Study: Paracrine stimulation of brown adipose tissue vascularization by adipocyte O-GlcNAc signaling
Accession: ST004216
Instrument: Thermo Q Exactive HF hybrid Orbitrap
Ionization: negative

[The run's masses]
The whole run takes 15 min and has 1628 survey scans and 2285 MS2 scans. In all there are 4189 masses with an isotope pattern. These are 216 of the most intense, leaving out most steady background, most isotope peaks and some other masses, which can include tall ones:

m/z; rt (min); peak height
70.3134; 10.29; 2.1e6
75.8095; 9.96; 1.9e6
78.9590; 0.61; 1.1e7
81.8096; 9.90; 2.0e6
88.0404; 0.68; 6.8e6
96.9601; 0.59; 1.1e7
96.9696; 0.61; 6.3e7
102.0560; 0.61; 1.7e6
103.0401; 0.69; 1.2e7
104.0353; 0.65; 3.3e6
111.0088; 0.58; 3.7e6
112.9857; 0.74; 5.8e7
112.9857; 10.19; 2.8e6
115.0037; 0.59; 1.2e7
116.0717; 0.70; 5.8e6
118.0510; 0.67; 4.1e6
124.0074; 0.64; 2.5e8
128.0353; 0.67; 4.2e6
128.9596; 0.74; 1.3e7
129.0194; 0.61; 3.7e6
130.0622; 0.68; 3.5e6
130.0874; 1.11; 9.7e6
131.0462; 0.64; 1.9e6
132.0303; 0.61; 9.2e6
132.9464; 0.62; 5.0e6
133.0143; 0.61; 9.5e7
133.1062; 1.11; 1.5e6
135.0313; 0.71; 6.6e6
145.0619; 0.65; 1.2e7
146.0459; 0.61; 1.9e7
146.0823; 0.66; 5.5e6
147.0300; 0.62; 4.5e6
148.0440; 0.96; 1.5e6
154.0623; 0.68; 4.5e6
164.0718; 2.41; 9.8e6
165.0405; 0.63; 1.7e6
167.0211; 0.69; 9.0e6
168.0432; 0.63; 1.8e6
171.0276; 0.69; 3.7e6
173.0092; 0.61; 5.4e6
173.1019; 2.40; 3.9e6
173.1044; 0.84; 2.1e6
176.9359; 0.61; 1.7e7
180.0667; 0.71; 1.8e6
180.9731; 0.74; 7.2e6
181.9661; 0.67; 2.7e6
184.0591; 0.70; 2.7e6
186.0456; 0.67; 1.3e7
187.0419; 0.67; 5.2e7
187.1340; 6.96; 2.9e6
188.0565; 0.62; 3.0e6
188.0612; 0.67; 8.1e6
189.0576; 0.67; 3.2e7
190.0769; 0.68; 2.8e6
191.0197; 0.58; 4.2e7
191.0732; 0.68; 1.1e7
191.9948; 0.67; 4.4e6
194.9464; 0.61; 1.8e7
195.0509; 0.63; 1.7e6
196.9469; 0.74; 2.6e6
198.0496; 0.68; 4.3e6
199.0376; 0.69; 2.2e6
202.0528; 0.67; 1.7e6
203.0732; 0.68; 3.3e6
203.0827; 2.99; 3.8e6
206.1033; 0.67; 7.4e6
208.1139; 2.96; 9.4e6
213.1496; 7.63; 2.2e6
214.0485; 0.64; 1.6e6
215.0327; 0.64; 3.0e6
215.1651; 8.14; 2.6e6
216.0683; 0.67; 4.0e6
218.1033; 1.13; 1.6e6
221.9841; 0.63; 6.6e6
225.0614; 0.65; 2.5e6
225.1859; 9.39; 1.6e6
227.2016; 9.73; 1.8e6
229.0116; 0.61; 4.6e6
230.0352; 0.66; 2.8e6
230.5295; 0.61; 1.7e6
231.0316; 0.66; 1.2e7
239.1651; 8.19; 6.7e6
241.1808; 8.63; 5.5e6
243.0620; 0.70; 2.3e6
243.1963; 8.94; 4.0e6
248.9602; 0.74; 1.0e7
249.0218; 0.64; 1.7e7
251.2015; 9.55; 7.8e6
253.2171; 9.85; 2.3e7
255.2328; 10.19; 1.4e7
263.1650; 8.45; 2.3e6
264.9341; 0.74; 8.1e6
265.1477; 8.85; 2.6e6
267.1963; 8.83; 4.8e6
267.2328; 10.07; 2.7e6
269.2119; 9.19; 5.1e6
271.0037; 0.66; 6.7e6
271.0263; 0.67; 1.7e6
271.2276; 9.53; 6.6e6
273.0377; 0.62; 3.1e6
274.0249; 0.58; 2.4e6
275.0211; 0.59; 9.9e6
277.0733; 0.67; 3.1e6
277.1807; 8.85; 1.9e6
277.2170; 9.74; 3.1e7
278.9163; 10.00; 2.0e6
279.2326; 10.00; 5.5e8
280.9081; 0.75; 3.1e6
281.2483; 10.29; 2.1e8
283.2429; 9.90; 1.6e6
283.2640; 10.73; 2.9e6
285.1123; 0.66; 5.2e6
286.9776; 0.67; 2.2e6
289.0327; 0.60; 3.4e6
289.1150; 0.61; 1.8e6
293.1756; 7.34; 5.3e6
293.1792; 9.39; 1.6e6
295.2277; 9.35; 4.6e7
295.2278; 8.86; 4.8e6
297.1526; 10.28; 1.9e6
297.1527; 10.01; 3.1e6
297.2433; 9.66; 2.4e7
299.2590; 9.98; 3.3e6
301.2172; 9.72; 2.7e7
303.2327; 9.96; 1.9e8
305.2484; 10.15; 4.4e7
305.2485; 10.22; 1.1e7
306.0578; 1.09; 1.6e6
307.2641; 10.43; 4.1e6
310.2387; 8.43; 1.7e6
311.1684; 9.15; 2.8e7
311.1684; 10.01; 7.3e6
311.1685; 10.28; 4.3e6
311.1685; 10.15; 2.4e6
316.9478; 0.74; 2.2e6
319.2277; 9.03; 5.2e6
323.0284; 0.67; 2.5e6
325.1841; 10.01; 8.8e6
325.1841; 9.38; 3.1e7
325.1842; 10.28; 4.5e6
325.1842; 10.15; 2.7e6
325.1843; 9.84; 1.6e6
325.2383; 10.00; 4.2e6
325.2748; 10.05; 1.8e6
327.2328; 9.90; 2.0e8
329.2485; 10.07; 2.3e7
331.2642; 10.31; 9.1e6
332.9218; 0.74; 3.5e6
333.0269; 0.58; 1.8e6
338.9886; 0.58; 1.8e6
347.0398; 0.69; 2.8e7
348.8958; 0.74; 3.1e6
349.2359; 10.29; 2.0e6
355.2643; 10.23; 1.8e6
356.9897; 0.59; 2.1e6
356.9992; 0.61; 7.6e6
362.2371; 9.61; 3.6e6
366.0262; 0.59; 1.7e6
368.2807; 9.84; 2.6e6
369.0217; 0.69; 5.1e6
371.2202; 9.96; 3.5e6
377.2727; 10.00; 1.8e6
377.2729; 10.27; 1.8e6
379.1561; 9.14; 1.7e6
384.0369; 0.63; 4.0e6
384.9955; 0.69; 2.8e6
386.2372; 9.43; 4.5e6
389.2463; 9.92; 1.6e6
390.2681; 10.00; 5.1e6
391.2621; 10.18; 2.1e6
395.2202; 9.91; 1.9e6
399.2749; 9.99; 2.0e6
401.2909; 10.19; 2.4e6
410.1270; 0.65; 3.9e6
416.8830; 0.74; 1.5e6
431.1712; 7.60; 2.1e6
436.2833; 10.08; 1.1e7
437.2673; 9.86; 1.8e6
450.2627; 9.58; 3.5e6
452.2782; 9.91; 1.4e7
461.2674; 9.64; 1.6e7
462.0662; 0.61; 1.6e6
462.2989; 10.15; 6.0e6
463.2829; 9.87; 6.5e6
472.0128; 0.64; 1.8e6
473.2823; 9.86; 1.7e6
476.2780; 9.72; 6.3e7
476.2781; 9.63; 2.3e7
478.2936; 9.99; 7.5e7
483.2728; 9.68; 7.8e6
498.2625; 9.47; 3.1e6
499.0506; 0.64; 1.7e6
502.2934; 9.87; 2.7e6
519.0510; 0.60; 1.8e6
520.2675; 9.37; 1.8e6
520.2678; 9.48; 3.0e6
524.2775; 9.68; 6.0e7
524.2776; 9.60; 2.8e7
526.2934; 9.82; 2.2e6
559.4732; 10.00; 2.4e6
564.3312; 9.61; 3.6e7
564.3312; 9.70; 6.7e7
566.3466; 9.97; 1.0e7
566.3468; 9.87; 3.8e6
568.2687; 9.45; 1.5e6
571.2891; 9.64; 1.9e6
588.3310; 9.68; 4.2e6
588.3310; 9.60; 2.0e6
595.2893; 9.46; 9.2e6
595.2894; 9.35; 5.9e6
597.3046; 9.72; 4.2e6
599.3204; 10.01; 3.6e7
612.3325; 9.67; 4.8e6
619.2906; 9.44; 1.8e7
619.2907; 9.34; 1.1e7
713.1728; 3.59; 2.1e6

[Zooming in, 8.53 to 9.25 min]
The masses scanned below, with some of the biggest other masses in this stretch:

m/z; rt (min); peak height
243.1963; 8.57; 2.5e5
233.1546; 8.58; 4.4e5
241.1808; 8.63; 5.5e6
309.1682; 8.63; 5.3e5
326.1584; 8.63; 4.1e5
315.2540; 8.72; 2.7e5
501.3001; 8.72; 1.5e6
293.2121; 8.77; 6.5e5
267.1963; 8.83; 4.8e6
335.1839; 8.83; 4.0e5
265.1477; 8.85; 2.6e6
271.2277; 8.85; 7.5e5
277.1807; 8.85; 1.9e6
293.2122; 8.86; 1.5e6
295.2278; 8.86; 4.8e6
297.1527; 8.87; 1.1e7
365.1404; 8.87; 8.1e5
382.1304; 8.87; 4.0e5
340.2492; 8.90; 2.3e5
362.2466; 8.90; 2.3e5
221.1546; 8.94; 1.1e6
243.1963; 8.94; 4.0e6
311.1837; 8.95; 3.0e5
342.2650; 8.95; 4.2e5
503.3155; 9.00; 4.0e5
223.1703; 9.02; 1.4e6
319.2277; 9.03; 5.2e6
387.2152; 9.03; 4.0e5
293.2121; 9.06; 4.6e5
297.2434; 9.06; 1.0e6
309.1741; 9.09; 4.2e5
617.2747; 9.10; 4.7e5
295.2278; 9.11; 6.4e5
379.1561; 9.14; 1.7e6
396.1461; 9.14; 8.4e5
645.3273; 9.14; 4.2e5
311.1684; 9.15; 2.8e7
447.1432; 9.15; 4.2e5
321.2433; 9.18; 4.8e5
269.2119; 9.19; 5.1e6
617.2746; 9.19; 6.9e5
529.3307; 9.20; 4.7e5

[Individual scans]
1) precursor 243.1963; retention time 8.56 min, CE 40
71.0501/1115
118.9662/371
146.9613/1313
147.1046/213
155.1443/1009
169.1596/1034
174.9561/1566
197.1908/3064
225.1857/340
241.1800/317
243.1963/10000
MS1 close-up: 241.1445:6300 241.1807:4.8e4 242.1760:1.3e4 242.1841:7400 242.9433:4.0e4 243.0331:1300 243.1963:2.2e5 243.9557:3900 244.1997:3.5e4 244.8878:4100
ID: The ion is C14H27O3-. Likely class: Fatty Acyls.
Fragment ions: 243.1963: C14H27O3- (precursor) | 225.1857: C14H25O2- | 197.1908: C13H25O- | 169.1596: C11H21O- | 155.1443: C10H19O- | 71.0501: C4H7O-

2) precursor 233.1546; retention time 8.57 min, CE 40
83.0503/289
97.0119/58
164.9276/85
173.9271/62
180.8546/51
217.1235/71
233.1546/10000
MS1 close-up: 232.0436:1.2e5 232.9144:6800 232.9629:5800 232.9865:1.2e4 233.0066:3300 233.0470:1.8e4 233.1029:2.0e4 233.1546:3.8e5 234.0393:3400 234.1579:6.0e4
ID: The ion is C15H21O2-.
Fragment ions: 233.1546: C15H21O2- (precursor) | 217.1235: C14H17O2- | 83.0503: C5H7O-

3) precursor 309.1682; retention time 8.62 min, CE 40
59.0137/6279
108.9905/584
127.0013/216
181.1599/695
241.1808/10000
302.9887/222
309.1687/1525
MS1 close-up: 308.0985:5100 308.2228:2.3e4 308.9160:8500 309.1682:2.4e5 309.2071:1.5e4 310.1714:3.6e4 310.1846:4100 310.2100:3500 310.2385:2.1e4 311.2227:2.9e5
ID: The ion is C15H26NaO5-. This ion alone may not settle the call.
Fragment ions: 309.1687: C15H26NaO5- (precursor) | 241.1808: C14H25O3- | 181.1599: C12H21O- | 108.9905: C3H2NaO3- | 59.0137: C2H3O2-

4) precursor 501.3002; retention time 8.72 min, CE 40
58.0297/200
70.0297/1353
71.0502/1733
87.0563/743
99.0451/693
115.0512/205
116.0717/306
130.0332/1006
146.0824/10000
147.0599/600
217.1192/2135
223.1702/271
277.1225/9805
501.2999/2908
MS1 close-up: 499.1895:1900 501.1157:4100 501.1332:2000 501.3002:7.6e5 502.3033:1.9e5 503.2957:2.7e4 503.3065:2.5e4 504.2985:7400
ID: Ion C25H45N2O6S-; neutral C25H46N2O6S, RDBE 4; structure open.
Fragment ions: 501.2999: C25H45N2O6S- (precursor) | 277.1225: C11H21N2O4S- | 217.1192: C9H17N2O4- | 147.0599: C5H11N2OS- | 146.0824: C6H12NO3- | 130.0332: C5H8NOS- | 99.0451: C5H7O2- | 87.0563: C3H7N2O- | 71.0502: C4H7O- | 70.0297: C3H4NO-

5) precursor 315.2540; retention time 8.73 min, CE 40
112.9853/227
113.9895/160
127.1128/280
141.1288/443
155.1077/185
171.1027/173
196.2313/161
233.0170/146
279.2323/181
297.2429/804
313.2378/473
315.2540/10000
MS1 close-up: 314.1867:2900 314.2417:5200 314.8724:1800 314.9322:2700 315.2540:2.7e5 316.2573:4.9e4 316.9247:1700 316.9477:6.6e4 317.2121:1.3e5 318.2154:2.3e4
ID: Formula C18H36O4, ion [M-H]-. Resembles 9,10-Dihydroxystearic acid (CCCCCCCCC(O)C(O)CCCCCCCC(=O)O) but not peak for peak; possibly an isomer. Shorthand FA 18:0;O2. Chain isomers are possible. Belongs to Fatty Acyls.
Fragment ions: 315.2540: C18H35O4- (precursor) | 297.2429: C18H33O3- | 279.2323: C18H31O2- | 171.1027: C9H15O3- | 155.1077: C9H15O2- | 141.1288: C9H17O- | 127.1128: C8H15O-

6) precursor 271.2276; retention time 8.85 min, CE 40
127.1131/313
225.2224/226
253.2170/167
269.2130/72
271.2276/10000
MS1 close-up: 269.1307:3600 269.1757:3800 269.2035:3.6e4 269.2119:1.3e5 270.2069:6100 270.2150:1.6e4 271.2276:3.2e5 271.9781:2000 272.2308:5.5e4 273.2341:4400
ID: The ion is C16H31O3-. Likely class: Fatty Acyls.
Fragment ions: 271.2276: C16H31O3- (precursor) | 253.2170: C16H29O2- | 225.2224: C15H29O- | 127.1131: C8H15O-

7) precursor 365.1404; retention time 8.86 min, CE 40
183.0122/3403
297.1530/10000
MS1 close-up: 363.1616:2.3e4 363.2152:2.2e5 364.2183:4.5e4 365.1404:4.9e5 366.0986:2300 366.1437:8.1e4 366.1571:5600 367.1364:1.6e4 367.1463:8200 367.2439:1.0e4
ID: Likely formula C16H26O3S ([M-H+HCOONa]-, ion C17H26NaO5S-). Likely class: Benzene and substituted derivatives. This ion alone may not settle the call.
Fragment ions: 297.1530: C16H25O3S- | 183.0122: C8H7O3S-

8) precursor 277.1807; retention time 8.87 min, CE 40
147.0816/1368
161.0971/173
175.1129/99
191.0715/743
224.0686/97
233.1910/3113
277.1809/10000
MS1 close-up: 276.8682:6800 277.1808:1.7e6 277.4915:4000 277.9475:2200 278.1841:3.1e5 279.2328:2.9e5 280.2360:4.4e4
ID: The ion is C17H25O3-. Likely class: Benzene and substituted derivatives.
Fragment ions: 277.1809: C17H25O3- (precursor) | 233.1910: C16H25O- | 191.0715: C11H11O3- | 161.0971: C11H13O- | 147.0816: C10H11O-

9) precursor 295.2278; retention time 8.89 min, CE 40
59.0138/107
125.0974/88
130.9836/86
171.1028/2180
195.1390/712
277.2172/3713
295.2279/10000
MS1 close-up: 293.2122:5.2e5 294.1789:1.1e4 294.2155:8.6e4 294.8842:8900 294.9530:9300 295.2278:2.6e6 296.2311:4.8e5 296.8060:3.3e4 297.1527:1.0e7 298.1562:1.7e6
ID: A weak lead: FA 18:2;O, C18H32O3, [M-H]-.
Fragment ions: 295.2279: C18H31O3- (precursor) | 277.2172: C18H29O2- | 195.1390: C12H19O2- | 171.1028: C9H15O3-

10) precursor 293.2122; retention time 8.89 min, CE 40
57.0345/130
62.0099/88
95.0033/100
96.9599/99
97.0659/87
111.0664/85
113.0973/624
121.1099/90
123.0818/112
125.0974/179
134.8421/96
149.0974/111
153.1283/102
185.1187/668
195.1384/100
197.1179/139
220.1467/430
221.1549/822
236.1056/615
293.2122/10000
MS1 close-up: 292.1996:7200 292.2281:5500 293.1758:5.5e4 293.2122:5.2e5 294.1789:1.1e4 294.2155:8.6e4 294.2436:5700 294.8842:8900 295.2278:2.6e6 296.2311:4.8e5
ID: The ion is C18H29O3-. Likely class: Fatty Acyls.
Fragment ions: 293.2122: C18H29O3- (precursor) | 221.1549: C14H21O2- | 220.1467: C14H20O2-• | 197.1179: C11H17O3- | 195.1384: C12H19O2- | 185.1187: C10H17O3- | 153.1283: C10H17O- | 149.0974: C10H13O- | 125.0974: C8H13O- | 123.0818: C8H11O- | 113.0973: C7H13O- | 97.0659: C6H9O- | 57.0345: C3H5O-

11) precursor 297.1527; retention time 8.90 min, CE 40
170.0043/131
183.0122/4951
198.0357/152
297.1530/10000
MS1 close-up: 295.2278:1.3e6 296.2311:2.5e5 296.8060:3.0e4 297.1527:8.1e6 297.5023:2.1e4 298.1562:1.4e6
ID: Elutes with scan 7, and together they fit one molecule, C16H26O3S, as [M-H+HCOONa]- there and [M-H]- here. So this ion is probably C16H25O3S-.
Fragment ions: 297.1530: C16H25O3S- (precursor) | 183.0122: C8H7O3S-

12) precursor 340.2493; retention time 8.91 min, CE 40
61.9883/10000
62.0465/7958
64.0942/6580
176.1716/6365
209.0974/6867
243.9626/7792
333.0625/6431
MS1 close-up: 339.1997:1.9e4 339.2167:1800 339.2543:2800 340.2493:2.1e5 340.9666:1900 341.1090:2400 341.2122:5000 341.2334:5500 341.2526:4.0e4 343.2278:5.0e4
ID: Tentative composition C19H34NO4-. Much of the strong signal is not assigned to this ion.

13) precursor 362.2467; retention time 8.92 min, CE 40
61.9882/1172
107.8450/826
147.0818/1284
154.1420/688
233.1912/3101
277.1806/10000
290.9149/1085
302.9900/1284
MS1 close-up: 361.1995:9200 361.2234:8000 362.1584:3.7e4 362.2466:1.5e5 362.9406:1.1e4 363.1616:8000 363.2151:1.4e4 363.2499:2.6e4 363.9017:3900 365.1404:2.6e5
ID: Formula candidates: C18H37NO4P- 0.25; C19H37ClNO3- 0.21. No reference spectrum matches.

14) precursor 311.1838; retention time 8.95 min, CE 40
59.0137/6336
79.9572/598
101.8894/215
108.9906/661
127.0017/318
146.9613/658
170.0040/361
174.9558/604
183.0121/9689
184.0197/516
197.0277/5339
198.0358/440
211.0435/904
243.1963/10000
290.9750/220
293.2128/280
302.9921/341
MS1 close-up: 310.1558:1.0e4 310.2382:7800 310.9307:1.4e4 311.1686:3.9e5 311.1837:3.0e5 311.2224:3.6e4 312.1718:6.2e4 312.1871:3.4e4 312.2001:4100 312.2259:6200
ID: Likely formula C14H28O3 ([M-H+HCOONa]-, ion C15H28NaO5-). This ion alone may not settle the call. The spectrum may be mixed.
Fragment ions: 243.1963: C14H27O3- | 108.9906: C3H2NaO3- | 59.0137: C2H3O2-

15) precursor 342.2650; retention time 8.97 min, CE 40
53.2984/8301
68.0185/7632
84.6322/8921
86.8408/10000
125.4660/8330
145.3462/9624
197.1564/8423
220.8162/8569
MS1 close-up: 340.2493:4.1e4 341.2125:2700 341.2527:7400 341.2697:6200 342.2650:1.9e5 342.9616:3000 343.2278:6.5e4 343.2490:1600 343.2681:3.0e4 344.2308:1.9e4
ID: Tentative composition C19H36NO4-. Much of the strong signal is not assigned to this ion.

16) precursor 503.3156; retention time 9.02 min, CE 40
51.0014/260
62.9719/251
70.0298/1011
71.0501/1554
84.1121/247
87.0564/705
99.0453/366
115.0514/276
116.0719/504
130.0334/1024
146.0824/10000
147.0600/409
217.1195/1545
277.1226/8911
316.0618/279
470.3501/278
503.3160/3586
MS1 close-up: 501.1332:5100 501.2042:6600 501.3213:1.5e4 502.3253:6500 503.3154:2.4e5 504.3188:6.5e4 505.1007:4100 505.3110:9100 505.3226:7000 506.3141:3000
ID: Likely formula C25H48N2O6S ([M-H]-, ion C25H47N2O6S-). Likely class: Fatty Acyls.
Fragment ions: 503.3160: C25H47N2O6S- (precursor) | 277.1226: C11H21N2O4S- | 217.1195: C9H17N2O4- | 147.0600: C5H11N2OS- | 146.0824: C6H12NO3- | 130.0334: C5H8NOS- | 116.0719: C5H10NO2- | 87.0564: C3H7N2O- | 71.0501: C4H7O- | 70.0298: C3H4NO-
Chance of each structure for C25H48N2O6S [M-H]-: CCCCCCCCCCCCC(O)C(=O)SCCNC(=O)CCNC(=O)C(O)C(C)(C)CO (in silico), p=0.05 | CCCCCCCCCCCC(O)CC(=O)SCCNC(=O)CCNC(=O)C(O)C(C)(C)CO (in silico), p=0.05 | other, p=0.90

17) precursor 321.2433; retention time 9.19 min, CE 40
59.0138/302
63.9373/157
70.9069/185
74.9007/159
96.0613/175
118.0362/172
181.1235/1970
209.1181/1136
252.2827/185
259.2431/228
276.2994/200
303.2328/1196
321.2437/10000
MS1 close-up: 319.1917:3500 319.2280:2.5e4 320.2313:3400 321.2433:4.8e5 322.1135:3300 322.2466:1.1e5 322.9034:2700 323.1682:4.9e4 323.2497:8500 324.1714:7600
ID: A weak lead: FA 20:3;O, C20H34O3, [M-H]-.
Fragment ions: 321.2437: C20H33O3- (precursor) | 303.2328: C20H31O2- | 259.2431: C19H31- | 209.1181: C12H17O3- | 181.1235: C11H17O2- | 59.0138: C2H3O2-

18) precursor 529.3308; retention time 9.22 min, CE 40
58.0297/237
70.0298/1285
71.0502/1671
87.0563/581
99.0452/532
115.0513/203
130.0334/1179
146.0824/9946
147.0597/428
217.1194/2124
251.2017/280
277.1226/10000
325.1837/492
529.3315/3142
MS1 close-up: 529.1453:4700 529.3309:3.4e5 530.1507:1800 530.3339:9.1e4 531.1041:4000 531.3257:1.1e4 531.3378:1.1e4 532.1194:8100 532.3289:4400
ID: Formula candidates: C27H49N2O6S- 0.45. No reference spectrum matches.

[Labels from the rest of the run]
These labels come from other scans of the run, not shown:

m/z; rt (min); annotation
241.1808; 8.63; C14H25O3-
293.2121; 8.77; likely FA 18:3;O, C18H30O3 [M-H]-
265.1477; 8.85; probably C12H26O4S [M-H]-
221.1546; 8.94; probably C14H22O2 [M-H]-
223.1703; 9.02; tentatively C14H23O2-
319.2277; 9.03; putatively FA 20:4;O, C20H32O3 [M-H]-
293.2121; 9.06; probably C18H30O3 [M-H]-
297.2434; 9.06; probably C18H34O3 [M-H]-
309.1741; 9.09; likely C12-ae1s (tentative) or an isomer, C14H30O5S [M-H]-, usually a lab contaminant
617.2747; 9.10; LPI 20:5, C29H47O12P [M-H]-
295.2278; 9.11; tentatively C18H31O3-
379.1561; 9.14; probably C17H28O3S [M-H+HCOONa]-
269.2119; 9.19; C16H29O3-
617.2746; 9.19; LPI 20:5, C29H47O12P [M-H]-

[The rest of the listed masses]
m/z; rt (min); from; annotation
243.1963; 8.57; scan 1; C14H27O3-
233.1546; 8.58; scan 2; C15H21O2-
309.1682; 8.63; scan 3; probably C15H26NaO5-
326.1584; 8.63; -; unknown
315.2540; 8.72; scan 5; tentatively 9,10-Dihydroxystearic acid or an isomer, C18H36O4 [M-H]-
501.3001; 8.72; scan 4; C25H45N2O6S-
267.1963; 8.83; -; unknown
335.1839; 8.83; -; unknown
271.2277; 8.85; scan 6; C16H31O3-
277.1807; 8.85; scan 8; C17H25O3-
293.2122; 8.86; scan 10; C18H29O3-
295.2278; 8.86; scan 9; tentatively FA 18:2;O, C18H32O3 [M-H]-
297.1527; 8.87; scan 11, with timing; probably [M-H]- of the molecule that gives 365.1404 (C16H26O3S)
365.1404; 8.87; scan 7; probably C16H26O3S [M-H+HCOONa]-
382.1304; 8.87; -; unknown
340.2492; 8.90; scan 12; tentatively C19H34NO4- (the spectrum may be mixed)
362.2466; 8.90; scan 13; unknown
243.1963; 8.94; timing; probably [M-H]- of the molecule that gives 311.1837 (C14H28O3)
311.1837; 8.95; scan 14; probably C14H28O3 [M-H+HCOONa]- (the spectrum may be mixed)
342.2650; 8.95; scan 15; tentatively C19H36NO4- (the spectrum may be mixed)
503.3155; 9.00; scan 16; probably C25H48N2O6S [M-H]-
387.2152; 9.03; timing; probably [M-H+HCOONa]- of the molecule that gives 319.2277 (putatively FA 20:4;O)
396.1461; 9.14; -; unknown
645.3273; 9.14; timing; probably [2M+Na-2H]- of the molecule that gives 379.1561 (C17H28O3S)
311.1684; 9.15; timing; probably [M-H]- of the molecule that gives 379.1561 (C17H28O3S)
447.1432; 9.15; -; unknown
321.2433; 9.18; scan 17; tentatively FA 20:3;O, C20H34O3 [M-H]-
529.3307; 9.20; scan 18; unknown

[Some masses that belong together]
- At 8.87 min, 2 masses probably come from one molecule, C16H26O3S: 365.1404 [M-H+HCOONa]- and 297.1527 [M-H]-.
- At 8.95 min, 2 masses probably come from one molecule, C14H28O3: 311.1837 [M-H+HCOONa]- and 243.1963 [M-H]-.
- At 9.03 min, 2 masses probably come from one molecule, putatively FA 20:4;O (C20H32O3): 319.2277 [M-H]- and 387.2152 [M-H+HCOONa]-.
- At 9.14 min, 3 masses probably come from one molecule, C17H28O3S: 379.1561 [M-H+HCOONa]-, 311.1684 [M-H]- and 645.3273 [2M+Na-2H]-.